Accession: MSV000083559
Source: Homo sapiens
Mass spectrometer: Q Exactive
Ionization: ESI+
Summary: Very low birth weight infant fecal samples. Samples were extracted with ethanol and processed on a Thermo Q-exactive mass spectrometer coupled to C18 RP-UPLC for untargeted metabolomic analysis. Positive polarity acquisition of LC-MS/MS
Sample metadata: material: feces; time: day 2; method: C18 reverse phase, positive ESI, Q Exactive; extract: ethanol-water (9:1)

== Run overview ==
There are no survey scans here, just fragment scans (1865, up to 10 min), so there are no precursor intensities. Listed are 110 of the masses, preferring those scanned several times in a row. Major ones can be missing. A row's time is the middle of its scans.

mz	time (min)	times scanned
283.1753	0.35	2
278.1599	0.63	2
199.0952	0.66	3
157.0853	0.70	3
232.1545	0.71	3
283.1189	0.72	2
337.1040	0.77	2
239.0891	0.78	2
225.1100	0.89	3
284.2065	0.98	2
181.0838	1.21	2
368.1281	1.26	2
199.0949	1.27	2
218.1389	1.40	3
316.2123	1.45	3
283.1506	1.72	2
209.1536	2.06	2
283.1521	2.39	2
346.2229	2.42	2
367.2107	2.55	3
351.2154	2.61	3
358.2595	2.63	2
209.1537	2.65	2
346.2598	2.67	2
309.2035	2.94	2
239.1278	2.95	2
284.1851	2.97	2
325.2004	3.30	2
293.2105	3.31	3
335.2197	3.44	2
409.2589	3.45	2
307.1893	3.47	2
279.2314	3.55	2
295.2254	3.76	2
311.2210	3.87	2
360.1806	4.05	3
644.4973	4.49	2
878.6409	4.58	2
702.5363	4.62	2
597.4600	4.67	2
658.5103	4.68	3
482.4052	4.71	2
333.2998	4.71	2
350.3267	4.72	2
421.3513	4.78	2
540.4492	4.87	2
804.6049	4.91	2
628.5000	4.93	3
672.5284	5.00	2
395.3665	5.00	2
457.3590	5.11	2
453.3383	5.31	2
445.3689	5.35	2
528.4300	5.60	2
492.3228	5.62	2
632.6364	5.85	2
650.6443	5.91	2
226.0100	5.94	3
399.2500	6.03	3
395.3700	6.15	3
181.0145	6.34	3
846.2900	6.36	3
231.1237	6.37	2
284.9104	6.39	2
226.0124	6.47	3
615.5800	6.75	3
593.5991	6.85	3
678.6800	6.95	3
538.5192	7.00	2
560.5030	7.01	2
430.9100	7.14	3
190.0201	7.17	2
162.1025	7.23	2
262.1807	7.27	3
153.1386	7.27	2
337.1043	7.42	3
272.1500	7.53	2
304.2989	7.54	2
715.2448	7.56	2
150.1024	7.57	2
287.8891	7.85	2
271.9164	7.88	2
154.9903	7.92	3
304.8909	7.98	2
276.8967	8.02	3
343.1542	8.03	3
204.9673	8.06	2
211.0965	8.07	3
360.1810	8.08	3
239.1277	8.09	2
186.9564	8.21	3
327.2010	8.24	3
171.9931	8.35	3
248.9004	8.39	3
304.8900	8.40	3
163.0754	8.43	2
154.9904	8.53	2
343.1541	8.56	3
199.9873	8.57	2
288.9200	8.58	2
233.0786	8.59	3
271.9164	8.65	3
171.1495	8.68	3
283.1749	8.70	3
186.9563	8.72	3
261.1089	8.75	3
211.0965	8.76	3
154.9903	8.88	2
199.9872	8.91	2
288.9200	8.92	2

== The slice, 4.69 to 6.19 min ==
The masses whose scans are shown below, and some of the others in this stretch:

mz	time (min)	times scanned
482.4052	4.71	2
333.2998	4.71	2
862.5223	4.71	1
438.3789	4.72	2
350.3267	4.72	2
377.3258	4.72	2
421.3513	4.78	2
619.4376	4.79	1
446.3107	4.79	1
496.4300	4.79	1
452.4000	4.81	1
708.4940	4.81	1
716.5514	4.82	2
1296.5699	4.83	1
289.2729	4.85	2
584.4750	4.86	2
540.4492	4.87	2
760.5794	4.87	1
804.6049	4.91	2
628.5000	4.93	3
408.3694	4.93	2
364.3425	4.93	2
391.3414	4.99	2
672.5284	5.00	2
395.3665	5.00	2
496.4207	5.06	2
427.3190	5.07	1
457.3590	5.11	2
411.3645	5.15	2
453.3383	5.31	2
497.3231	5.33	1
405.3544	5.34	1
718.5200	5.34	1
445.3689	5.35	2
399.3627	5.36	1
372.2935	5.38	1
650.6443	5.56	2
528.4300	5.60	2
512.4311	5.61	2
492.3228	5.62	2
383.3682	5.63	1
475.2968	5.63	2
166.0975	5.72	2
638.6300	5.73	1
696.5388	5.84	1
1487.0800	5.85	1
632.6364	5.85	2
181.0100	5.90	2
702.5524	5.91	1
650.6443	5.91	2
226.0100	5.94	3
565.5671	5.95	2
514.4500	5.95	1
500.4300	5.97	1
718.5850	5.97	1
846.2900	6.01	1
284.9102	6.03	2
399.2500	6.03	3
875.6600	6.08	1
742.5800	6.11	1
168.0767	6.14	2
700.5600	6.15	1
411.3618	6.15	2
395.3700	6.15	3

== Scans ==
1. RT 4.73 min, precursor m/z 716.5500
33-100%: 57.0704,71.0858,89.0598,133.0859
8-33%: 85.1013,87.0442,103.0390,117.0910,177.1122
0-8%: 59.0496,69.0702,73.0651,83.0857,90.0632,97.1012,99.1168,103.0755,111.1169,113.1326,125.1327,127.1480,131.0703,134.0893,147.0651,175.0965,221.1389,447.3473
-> [M+NH4]+ of C36H74O12; a weak lead is CCCCCCCCCCCCCCOCCOCCOCCOCCOCCOCCOCCOCCOCCOCCOCCO or something close to it. Class: Organooxygen compounds.
Assigned peaks:
  177.1122: C8H17O4+
  133.0859: C6H13O3+
  131.0703: C6H11O3+
  117.0910: C6H13O2+
  103.0390: C4H7O3+
  89.0598: C4H9O2+
  87.0442: C4H7O2+
  85.1013: C6H13+
  83.0857: C6H11+
  73.0651: C4H9O+
  71.0858: C5H11+
  57.0704: C4H9+

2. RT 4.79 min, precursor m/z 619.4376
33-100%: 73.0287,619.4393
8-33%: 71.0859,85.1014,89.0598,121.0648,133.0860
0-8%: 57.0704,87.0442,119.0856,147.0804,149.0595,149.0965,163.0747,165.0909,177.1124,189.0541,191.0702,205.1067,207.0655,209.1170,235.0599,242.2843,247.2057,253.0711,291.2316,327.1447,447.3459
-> Best ion formula, uncertain: C31H64NaO10+. Class: Organooxygen compounds. Another ion of the same compound would help confirm this.
Assigned peaks:
  619.4393: C31H64NaO10+ (precursor)
  447.3459: C28H47O4+
  291.2316: C19H31O2+
  247.2057: C17H27O+
  209.1170: C12H17O3+
  207.0655: C11H11O4+
  191.0702: C11H11O3+
  177.1124: C8H17O4+
  165.0909: C10H13O2+
  163.0747: C10H11O2+
  149.0965: C10H13O+
  149.0595: C9H9O2+
  147.0804: C10H11O+
  133.0860: C6H13O3+
  121.0648: C8H9O+
  119.0856: C9H11+
  89.0598: C4H9O2+
  87.0442: C4H7O2+
  85.1014: C6H13+
  73.0287: C3H5O2+
  71.0859: C5H11+
  57.0704: C4H9+

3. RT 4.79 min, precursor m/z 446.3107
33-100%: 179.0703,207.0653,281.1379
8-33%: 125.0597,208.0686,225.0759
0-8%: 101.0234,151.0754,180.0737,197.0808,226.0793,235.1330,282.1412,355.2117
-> Likely formula C23H40O7 ([M+NH4]+, ion C23H44NO7+).
Assigned peaks:
  225.0759: C11H13O5+
  207.0653: C11H11O4+
  197.0808: C10H13O4+
  179.0703: C10H11O3+
  151.0754: C9H11O2+
  125.0597: C7H9O2+

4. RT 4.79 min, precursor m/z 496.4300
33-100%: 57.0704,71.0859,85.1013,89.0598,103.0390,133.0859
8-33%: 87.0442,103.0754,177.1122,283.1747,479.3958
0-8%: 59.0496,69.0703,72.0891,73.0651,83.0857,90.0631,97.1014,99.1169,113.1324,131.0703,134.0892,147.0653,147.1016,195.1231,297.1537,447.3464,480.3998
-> Fragments with one fitting formula: 103.0390 C4H7O3+, 89.0598 C4H9O2+, 87.0442 C4H7O2+, 85.1013 C6H13+, 71.0859 C5H11+, 59.0496 C3H7O+, 57.0704 C4H9+. Commonly read as 89.0598 (polyethylene glycol unit), though other structures fit.

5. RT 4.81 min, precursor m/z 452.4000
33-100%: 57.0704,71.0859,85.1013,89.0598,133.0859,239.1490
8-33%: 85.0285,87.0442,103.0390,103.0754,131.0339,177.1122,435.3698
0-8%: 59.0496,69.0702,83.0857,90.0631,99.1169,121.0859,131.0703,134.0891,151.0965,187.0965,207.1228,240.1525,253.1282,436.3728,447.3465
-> Fragments with one fitting formula: 121.0859 C5H13O3+, 103.0390 C4H7O3+, 89.0598 C4H9O2+, 87.0442 C4H7O2+, 85.1013 C6H13+, 85.0285 C4H5O2+, 83.0857 C6H11+, 71.0859 C5H11+, 59.0496 C3H7O+, 57.0704 C4H9+. Commonly read as 89.0598 (polyethylene glycol unit), though other structures fit.

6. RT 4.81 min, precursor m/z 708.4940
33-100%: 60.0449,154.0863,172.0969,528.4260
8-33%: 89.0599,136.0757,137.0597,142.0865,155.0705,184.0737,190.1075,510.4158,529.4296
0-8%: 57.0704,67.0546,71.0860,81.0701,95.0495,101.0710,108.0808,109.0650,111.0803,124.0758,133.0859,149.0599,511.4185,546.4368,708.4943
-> Best ion formula, uncertain: C36H70NO12+.
Assigned peaks:
  708.4943: C36H70NO12+ (precursor)
  546.4368: C30H60NO7+
  528.4260: C30H58NO6+
  510.4158: C30H56NO5+
  190.1075: C8H16NO4+
  172.0969: C8H14NO3+
  155.0705: C8H11O3+
  154.0863: C8H12NO2+
  149.0599: C9H9O2+
  142.0865: C7H12NO2+
  137.0597: C8H9O2+
  136.0757: C8H10NO+
  133.0859: C6H13O3+
  124.0758: C7H10NO+
  111.0803: C7H11O+
  109.0650: C7H9O+
  108.0808: C7H10N+
  95.0495: C6H7O+
  89.0599: C4H9O2+
  81.0701: C6H9+
  71.0860: C5H11+
  67.0546: C5H7+
  60.0449: C2H6NO+
  57.0704: C4H9+

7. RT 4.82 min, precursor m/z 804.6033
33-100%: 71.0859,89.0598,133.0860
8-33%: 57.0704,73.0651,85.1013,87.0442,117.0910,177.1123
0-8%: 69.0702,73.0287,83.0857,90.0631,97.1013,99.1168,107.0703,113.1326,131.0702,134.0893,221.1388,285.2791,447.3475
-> [M+NH4]+ of C40H82O14; a weak lead is CCCCCCCCCCCCCCOCCOCCOCCOCCOCCOCCOCCOCCOCCOCCOCCOCCOCCO or something close to it.
Assigned peaks:
  177.1123: C8H17O4+
  133.0860: C6H13O3+
  117.0910: C6H13O2+
  99.1168: C7H15+
  89.0598: C4H9O2+
  87.0442: C4H7O2+
  85.1013: C6H13+
  73.0651: C4H9O+
  71.0859: C5H11+
  57.0704: C4H9+

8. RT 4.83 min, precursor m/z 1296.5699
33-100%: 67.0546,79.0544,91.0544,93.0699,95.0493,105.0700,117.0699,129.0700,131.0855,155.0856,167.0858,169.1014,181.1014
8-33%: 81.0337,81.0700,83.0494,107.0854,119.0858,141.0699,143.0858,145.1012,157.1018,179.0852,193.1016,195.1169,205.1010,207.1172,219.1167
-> Fragments with one fitting formula: 169.1014 C13H13+, 157.1018 C12H13+, 155.0856 C12H11+, 145.1012 C11H13+, 143.0858 C11H11+, 141.0699 C11H9+, 131.0855 C10H11+, 129.0700 C10H9+, 119.0858 C9H11+, 117.0699 C9H9+, 107.0854 C8H11+, 105.0700 C8H9+, 95.0493 C6H7O+, 93.0699 C7H9+, 91.0544 C7H7+, 83.0494 C5H7O+, 81.0700 C6H9+, 81.0337 C5H5O+, 79.0544 C6H7+, 67.0546 C5H7+. Commonly read as 91.0544 (benzyl or tropylium), though other structures fit.

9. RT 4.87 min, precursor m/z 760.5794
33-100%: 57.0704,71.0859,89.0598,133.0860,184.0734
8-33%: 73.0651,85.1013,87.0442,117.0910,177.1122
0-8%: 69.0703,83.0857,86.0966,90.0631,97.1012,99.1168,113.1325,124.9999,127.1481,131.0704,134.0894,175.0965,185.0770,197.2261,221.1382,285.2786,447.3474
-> Fragments with one fitting formula: 89.0598 C4H9O2+, 87.0442 C4H7O2+, 86.0966 C5H12N+, 85.1013 C6H13+, 73.0651 C4H9O+, 71.0859 C5H11+, 57.0704 C4H9+. Commonly read as 89.0598 (polyethylene glycol unit), though other structures fit.

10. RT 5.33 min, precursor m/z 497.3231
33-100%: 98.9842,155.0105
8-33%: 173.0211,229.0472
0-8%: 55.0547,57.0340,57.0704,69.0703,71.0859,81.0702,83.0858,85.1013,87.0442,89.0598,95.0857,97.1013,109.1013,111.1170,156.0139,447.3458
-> Lipid LPG O-18:1 (C24H49O8P, [M+H]+); chains and positions are not fixed.
Assigned peaks:
  229.0472: C6H14O7P+
  173.0211: C3H10O6P+
  155.0105: C3H8O5P+
  98.9842: H4O4P+
  97.1013: C7H13+
  95.0857: C7H11+
  83.0858: C6H11+
  71.0859: C5H11+
  69.0703: C5H9+
  57.0704: C4H9+
  57.0340: C3H5O+

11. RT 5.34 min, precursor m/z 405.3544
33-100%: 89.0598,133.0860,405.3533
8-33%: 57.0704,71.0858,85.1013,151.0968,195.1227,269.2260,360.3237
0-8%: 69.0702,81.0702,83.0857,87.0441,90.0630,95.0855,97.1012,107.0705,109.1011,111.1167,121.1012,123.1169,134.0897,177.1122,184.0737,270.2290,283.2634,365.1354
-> Likely formula C23H48O5 ([M+H]+, ion C23H49O5+). Class: Organooxygen compounds.
Assigned peaks:
  405.3533: C23H49O5+ (precursor)
  195.1227: C8H19O5+
  151.0968: C6H15O4+
  107.0705: C4H11O3+
  97.1012: C7H13+
  95.0855: C7H11+
  85.1013: C6H13+
  71.0858: C5H11+
  69.0702: C5H9+
  57.0704: C4H9+

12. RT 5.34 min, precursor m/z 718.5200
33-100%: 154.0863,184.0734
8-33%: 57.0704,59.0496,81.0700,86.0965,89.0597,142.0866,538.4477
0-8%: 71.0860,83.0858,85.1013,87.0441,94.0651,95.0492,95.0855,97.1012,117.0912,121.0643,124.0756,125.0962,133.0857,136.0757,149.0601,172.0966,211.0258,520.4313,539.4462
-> Fragments with one fitting formula: 142.0866 C7H12NO2+, 89.0597 C4H9O2+, 87.0441 C4H7O2+, 86.0965 C5H12N+, 81.0700 C6H9+, 59.0496 C3H7O+, 57.0704 C4H9+.

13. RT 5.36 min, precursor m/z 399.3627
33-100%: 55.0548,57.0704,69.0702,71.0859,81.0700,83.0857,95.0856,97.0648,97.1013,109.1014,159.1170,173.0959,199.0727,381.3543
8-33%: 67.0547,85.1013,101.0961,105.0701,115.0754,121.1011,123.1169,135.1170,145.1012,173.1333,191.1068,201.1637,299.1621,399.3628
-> Likely formula C28H46O ([M+H]+, ion C28H47O+).
Assigned peaks:
  399.3628: C28H47O+ (precursor)
  201.1637: C15H21+
  173.1333: C13H17+
  173.0959: C12H13O+
  159.1170: C12H15+
  145.1012: C11H13+
  135.1170: C10H15+
  123.1169: C9H15+
  121.1011: C9H13+
  109.1014: C8H13+
  105.0701: C8H9+
  101.0961: C6H13O+
  97.1013: C7H13+
  97.0648: C6H9O+
  95.0856: C7H11+
  85.1013: C6H13+
  83.0857: C6H11+
  81.0700: C6H9+
  71.0859: C5H11+
  69.0702: C5H9+
  67.0547: C5H7+
  57.0704: C4H9+
  55.0548: C4H7+
Candidates for C28H46O [M+H]+, with the chance of each:
  ergosta-5,7-dien-3betabeta-ol, CC(C)C(C)CCC(C)C1CCC2C3=CC=C4CC(O)CCC4(C)C3CCC21C: 0.11
  22-Dihydroergocalciferol, C=C1CCC(O)CC1=CC=C1CCCC2(C)C1CCC2C(C)CCC(C)C(C)C: 0.05
  none of these: 0.84

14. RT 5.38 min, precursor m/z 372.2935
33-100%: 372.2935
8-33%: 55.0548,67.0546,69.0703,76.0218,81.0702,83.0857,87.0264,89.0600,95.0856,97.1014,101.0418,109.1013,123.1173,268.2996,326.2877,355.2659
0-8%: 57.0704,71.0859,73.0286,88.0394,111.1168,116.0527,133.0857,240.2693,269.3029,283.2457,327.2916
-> Likely formula C21H41NO2S ([M+H]+, ion C21H42NO2S+). Class: Carboxylic acids and derivatives.
Assigned peaks:
  372.2935: C21H42NO2S+ (precursor)
  355.2659: C21H39O2S+
  326.2877: C20H40NS+
  283.2457: C18H35S+
  268.2996: C18H38N+
  240.2693: C16H34N+
  123.1173: C9H15+
  116.0527: C5H10NS+
  111.1168: C8H15+
  109.1013: C8H13+
  101.0418: C5H9S+
  97.1014: C7H13+
  95.0856: C7H11+
  88.0394: C3H6NO2+
  87.0264: C4H7S+
  83.0857: C6H11+
  81.0702: C6H9+
  76.0218: C2H6NS+
  73.0286: C3H5O2+
  71.0859: C5H11+
  69.0703: C5H9+
  67.0546: C5H7+
  57.0704: C4H9+
  55.0548: C4H7+
Candidates for C21H41NO2S [M+H]+, with the chance of each:
  CCCCCCCCCCCCCCCCCC1NC(C(=O)O)CS1 (in silico): 0.20
  none of these: 0.80

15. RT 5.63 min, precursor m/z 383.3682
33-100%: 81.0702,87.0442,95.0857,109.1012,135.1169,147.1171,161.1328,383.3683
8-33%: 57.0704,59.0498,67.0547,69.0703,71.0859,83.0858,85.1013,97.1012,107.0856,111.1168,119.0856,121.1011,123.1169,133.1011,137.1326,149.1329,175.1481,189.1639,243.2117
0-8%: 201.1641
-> Composition C28H47+; not identified further. Class: Steroids and steroid derivatives.
Assigned peaks:
  383.3683: C28H47+ (precursor)
  243.2117: C18H27+
  201.1641: C15H21+
  189.1639: C14H21+
  175.1481: C13H19+
  161.1328: C12H17+
  149.1329: C11H17+
  147.1171: C11H15+
  137.1326: C10H17+
  135.1169: C10H15+
  133.1011: C10H13+
  123.1169: C9H15+
  121.1011: C9H13+
  119.0856: C9H11+
  111.1168: C8H15+
  109.1012: C8H13+
  107.0856: C8H11+
  97.1012: C7H13+
  95.0857: C7H11+
  85.1013: C6H13+
  83.0858: C6H11+
  81.0702: C6H9+
  71.0859: C5H11+
  69.0703: C5H9+
  67.0547: C5H7+
  57.0704: C4H9+
Candidates, with the chance of each:
  Campesterol, CC(C)C(C)CCC(C)C1CCC2C3CC=C4CC(O)CCC4(C)C3CCC12C as [M+H-H2O]+: 0.26
  6alpha-hydroxycampestanol, CC(C)C(C)CCC(C)C1CCC2C3CC(O)C4CC(O)CCC4(C)C3CCC12C as [M+H-2H2O]+: 0.04
  none of these: 0.70

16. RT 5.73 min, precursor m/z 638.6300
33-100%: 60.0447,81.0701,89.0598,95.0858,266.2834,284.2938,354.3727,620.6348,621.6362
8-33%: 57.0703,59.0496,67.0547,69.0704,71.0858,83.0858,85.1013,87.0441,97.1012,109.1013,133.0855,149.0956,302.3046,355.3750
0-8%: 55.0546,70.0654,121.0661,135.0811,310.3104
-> Fragments with one fitting formula: 135.0811 C9H11O+, 109.1013 C8H13+, 97.1012 C7H13+, 95.0858 C7H11+, 89.0598 C4H9O2+, 87.0441 C4H7O2+, 85.1013 C6H13+, 83.0858 C6H11+, 81.0701 C6H9+, 71.0858 C5H11+, 70.0654 C4H8N+, 69.0704 C5H9+, 67.0547 C5H7+, 60.0447 C2H6NO+, 59.0496 C3H7O+, 57.0703 C4H9+, 55.0546 C4H7+. Commonly read as 89.0598 (polyethylene glycol unit), though other structures fit.

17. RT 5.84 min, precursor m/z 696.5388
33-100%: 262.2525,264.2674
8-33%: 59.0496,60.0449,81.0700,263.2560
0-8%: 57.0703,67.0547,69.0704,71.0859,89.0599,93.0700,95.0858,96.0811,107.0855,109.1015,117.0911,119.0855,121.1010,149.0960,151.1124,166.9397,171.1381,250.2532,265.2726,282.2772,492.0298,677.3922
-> Level 3: HexCer 34:3;O2 | C40H73NO8 | [M+H]+. Sum composition; the individual chains are not resolved.
Assigned peaks:
  264.2674: C18H34N+
  262.2525: C18H32N+
  250.2532: C17H32N+
  171.1381: C10H19O2+
  151.1124: C10H15O+
  149.0960: C10H13O+
  121.1010: C9H13+
  119.0855: C9H11+
  117.0911: C6H13O2+
  109.1015: C8H13+
  107.0855: C8H11+
  96.0811: C6H10N+
  95.0858: C7H11+
  93.0700: C7H9+
  81.0700: C6H9+
  71.0859: C5H11+
  69.0704: C5H9+
  67.0547: C5H7+
  60.0449: C2H6NO+
  59.0496: C3H7O+
  57.0703: C4H9+

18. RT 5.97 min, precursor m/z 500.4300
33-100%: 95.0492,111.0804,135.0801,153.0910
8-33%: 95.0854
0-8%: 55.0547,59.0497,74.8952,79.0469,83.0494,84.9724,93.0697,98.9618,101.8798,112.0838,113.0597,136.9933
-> Formula only (level 4): ion C29H58NO5+; adduct uncertain.
Assigned peaks:
  153.0910: C9H13O2+
  135.0801: C9H11O+
  113.0597: C6H9O2+
  111.0804: C7H11O+
  95.0854: C7H11+
  95.0492: C6H7O+
  93.0697: C7H9+
  59.0497: C3H7O+

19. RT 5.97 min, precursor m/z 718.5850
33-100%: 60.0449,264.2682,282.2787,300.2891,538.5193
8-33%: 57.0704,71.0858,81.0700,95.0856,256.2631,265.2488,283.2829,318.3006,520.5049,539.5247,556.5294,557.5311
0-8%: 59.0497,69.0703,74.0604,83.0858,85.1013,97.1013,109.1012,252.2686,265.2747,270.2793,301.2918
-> Likely formula C40H79NO9 ([M+H]+, ion C40H80NO9+). Class: Fatty Acyls.
Assigned peaks:
  556.5294: C34H70NO4+
  538.5193: C34H68NO3+
  318.3006: C18H40NO3+
  300.2891: C18H38NO2+
  282.2787: C18H36NO+
  270.2793: C17H36NO+
  264.2682: C18H34N+
  256.2631: C16H34NO+
  252.2686: C17H34N+
  109.1012: C8H13+
  97.1013: C7H13+
  95.0856: C7H11+
  85.1013: C6H13+
  83.0858: C6H11+
  81.0700: C6H9+
  74.0604: C3H8NO+
  71.0858: C5H11+
  69.0703: C5H9+
  60.0449: C2H6NO+
  59.0497: C3H7O+
  57.0704: C4H9+

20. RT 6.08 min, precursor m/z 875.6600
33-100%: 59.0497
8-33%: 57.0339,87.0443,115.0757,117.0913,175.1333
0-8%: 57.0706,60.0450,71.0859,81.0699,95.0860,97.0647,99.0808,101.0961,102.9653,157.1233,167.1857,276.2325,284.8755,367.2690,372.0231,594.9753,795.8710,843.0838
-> Fragments with one fitting formula: 117.0913 C6H13O2+, 115.0757 C6H11O2+, 99.0808 C6H11O+, 87.0443 C4H7O2+, 59.0497 C3H7O+, 57.0339 C3H5O+.

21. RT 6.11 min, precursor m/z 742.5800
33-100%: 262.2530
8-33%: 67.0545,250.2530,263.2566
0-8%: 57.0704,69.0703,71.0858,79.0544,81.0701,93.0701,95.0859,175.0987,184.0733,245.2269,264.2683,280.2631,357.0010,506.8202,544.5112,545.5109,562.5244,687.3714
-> Likely formula C42H79NO9 ([M+H]+, ion C42H80NO9+). Class: Sphingolipids.
Assigned peaks:
  544.5112: C36H66NO2+
  280.2631: C18H34NO+
  264.2683: C18H34N+
  262.2530: C18H32N+
  250.2530: C17H32N+
  95.0859: C7H11+
  81.0701: C6H9+
  67.0545: C5H7+

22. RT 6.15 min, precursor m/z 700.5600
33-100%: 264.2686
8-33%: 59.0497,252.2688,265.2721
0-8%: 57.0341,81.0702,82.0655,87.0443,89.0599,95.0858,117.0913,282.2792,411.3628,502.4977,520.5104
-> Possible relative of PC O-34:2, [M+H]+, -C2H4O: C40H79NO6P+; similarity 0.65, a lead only. Ranked ion formulas (unconfirmed): C40H79NO6P+, score 0.24. Fragments with one fitting formula: 59.0497 C3H7O+.

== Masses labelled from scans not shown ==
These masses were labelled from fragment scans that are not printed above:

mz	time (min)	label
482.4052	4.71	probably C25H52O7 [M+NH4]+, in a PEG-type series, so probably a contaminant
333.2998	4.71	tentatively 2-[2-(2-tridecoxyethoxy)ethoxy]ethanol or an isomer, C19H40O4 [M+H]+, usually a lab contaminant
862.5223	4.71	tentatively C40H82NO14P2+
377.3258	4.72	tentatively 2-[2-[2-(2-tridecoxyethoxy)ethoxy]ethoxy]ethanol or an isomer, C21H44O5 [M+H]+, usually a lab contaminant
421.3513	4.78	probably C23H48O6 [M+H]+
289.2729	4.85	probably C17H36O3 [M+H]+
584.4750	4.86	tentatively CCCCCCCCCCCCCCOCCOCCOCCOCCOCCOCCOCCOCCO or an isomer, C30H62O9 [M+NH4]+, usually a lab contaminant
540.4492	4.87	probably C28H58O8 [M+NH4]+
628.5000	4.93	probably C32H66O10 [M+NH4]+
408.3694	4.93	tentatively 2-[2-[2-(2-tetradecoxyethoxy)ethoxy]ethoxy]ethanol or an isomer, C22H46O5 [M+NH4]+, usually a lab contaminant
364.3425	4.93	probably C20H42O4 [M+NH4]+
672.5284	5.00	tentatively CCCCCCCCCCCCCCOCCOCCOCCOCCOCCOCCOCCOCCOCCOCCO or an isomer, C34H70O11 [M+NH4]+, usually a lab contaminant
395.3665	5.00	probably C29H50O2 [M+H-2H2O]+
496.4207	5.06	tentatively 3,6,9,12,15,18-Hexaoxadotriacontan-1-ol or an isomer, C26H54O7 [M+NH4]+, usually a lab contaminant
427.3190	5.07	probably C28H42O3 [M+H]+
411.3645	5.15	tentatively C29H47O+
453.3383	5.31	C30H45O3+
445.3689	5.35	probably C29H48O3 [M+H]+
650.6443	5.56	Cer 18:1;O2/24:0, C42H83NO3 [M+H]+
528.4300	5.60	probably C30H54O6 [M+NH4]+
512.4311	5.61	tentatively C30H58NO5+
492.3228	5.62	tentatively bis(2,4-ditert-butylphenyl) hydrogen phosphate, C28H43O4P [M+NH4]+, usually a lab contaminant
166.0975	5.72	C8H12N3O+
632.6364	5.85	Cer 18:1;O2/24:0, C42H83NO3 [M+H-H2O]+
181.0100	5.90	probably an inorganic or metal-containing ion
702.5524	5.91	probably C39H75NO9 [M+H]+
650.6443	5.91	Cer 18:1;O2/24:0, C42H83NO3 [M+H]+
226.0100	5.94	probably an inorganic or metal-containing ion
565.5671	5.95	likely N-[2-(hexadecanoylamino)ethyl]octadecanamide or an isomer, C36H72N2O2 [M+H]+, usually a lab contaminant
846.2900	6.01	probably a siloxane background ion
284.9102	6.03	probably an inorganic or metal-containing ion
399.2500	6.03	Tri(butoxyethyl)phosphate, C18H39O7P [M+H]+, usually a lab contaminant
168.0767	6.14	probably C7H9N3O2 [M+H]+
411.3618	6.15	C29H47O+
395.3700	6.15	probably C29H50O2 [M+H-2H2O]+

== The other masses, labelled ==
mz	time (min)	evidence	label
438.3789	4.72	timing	probably [M+NH4]+ of the molecule that gives 421.3513 (C23H48O6)
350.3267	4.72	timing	probably [M+NH4]+ of the molecule that gives 333.2998 (tentatively 2-[2-(2-tridecoxyethoxy)ethoxy]ethanol or an isomer), usually a lab contaminant
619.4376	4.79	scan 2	tentatively C31H64NaO10+
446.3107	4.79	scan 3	probably C23H40O7 [M+NH4]+
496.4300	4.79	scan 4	unknown
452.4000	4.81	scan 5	unknown
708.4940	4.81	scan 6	tentatively C36H70NO12+
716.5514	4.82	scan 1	tentatively CCCCCCCCCCCCCCOCCOCCOCCOCCOCCOCCOCCOCCOCCOCCOCCO or an isomer, C36H74O12 [M+NH4]+, usually a lab contaminant
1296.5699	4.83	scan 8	unknown
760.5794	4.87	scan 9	unknown
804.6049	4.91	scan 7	tentatively CCCCCCCCCCCCCCOCCOCCOCCOCCOCCOCCOCCOCCOCCOCCOCCOCCOCCO or an isomer, C40H82O14 [M+NH4]+, usually a lab contaminant
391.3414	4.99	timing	probably [M+H]+ of the molecule that gives 408.3694 (C22H46O5), usually a lab contaminant
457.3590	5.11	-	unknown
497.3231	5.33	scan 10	LPG O-18:1, C24H49O8P [M+H]+
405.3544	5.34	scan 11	probably C23H48O5 [M+H]+
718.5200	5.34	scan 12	unknown
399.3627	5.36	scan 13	probably C28H46O [M+H]+
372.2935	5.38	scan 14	probably C21H41NO2S [M+H]+
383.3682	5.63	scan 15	C28H47+
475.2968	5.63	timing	probably [M+H]+ of the molecule that gives 492.3228 (C28H43O4P), usually a lab contaminant
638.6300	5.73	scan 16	unknown
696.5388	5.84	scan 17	HexCer 34:3;O2, C40H73NO8 [M+H]+
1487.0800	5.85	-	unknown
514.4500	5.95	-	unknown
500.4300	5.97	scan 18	C29H58NO5+
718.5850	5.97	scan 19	probably C40H79NO9 [M+H]+
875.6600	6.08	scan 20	unknown
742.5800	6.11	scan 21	probably C42H79NO9 [M+H]+
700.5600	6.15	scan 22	unknown

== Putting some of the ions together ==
- At 4.71 min, 2 masses probably come from one molecule, tentatively 2-[2-(2-tridecoxyethoxy)ethoxy]ethanol or an isomer (C19H40O4), usually a lab contaminant: 333.2998 [M+H]+ and 350.3267 [M+NH4]+.
- At 4.78 min, 2 masses probably come from one molecule, C23H48O6: 421.3513 [M+H]+ and 438.3789 [M+NH4]+.
- At 4.93 min, 2 masses probably come from one molecule, tentatively 2-[2-[2-(2-tetradecoxyethoxy)ethoxy]ethoxy]ethanol or an isomer (C22H46O5), usually a lab contaminant: 408.3694 [M+NH4]+ and 391.3414 [M+H]+.
- At 5.62 min, 2 masses probably come from one molecule, tentatively bis(2,4-ditert-butylphenyl) hydrogen phosphate (C28H43O4P), usually a lab contaminant: 492.3228 [M+NH4]+ and 475.2968 [M+H]+.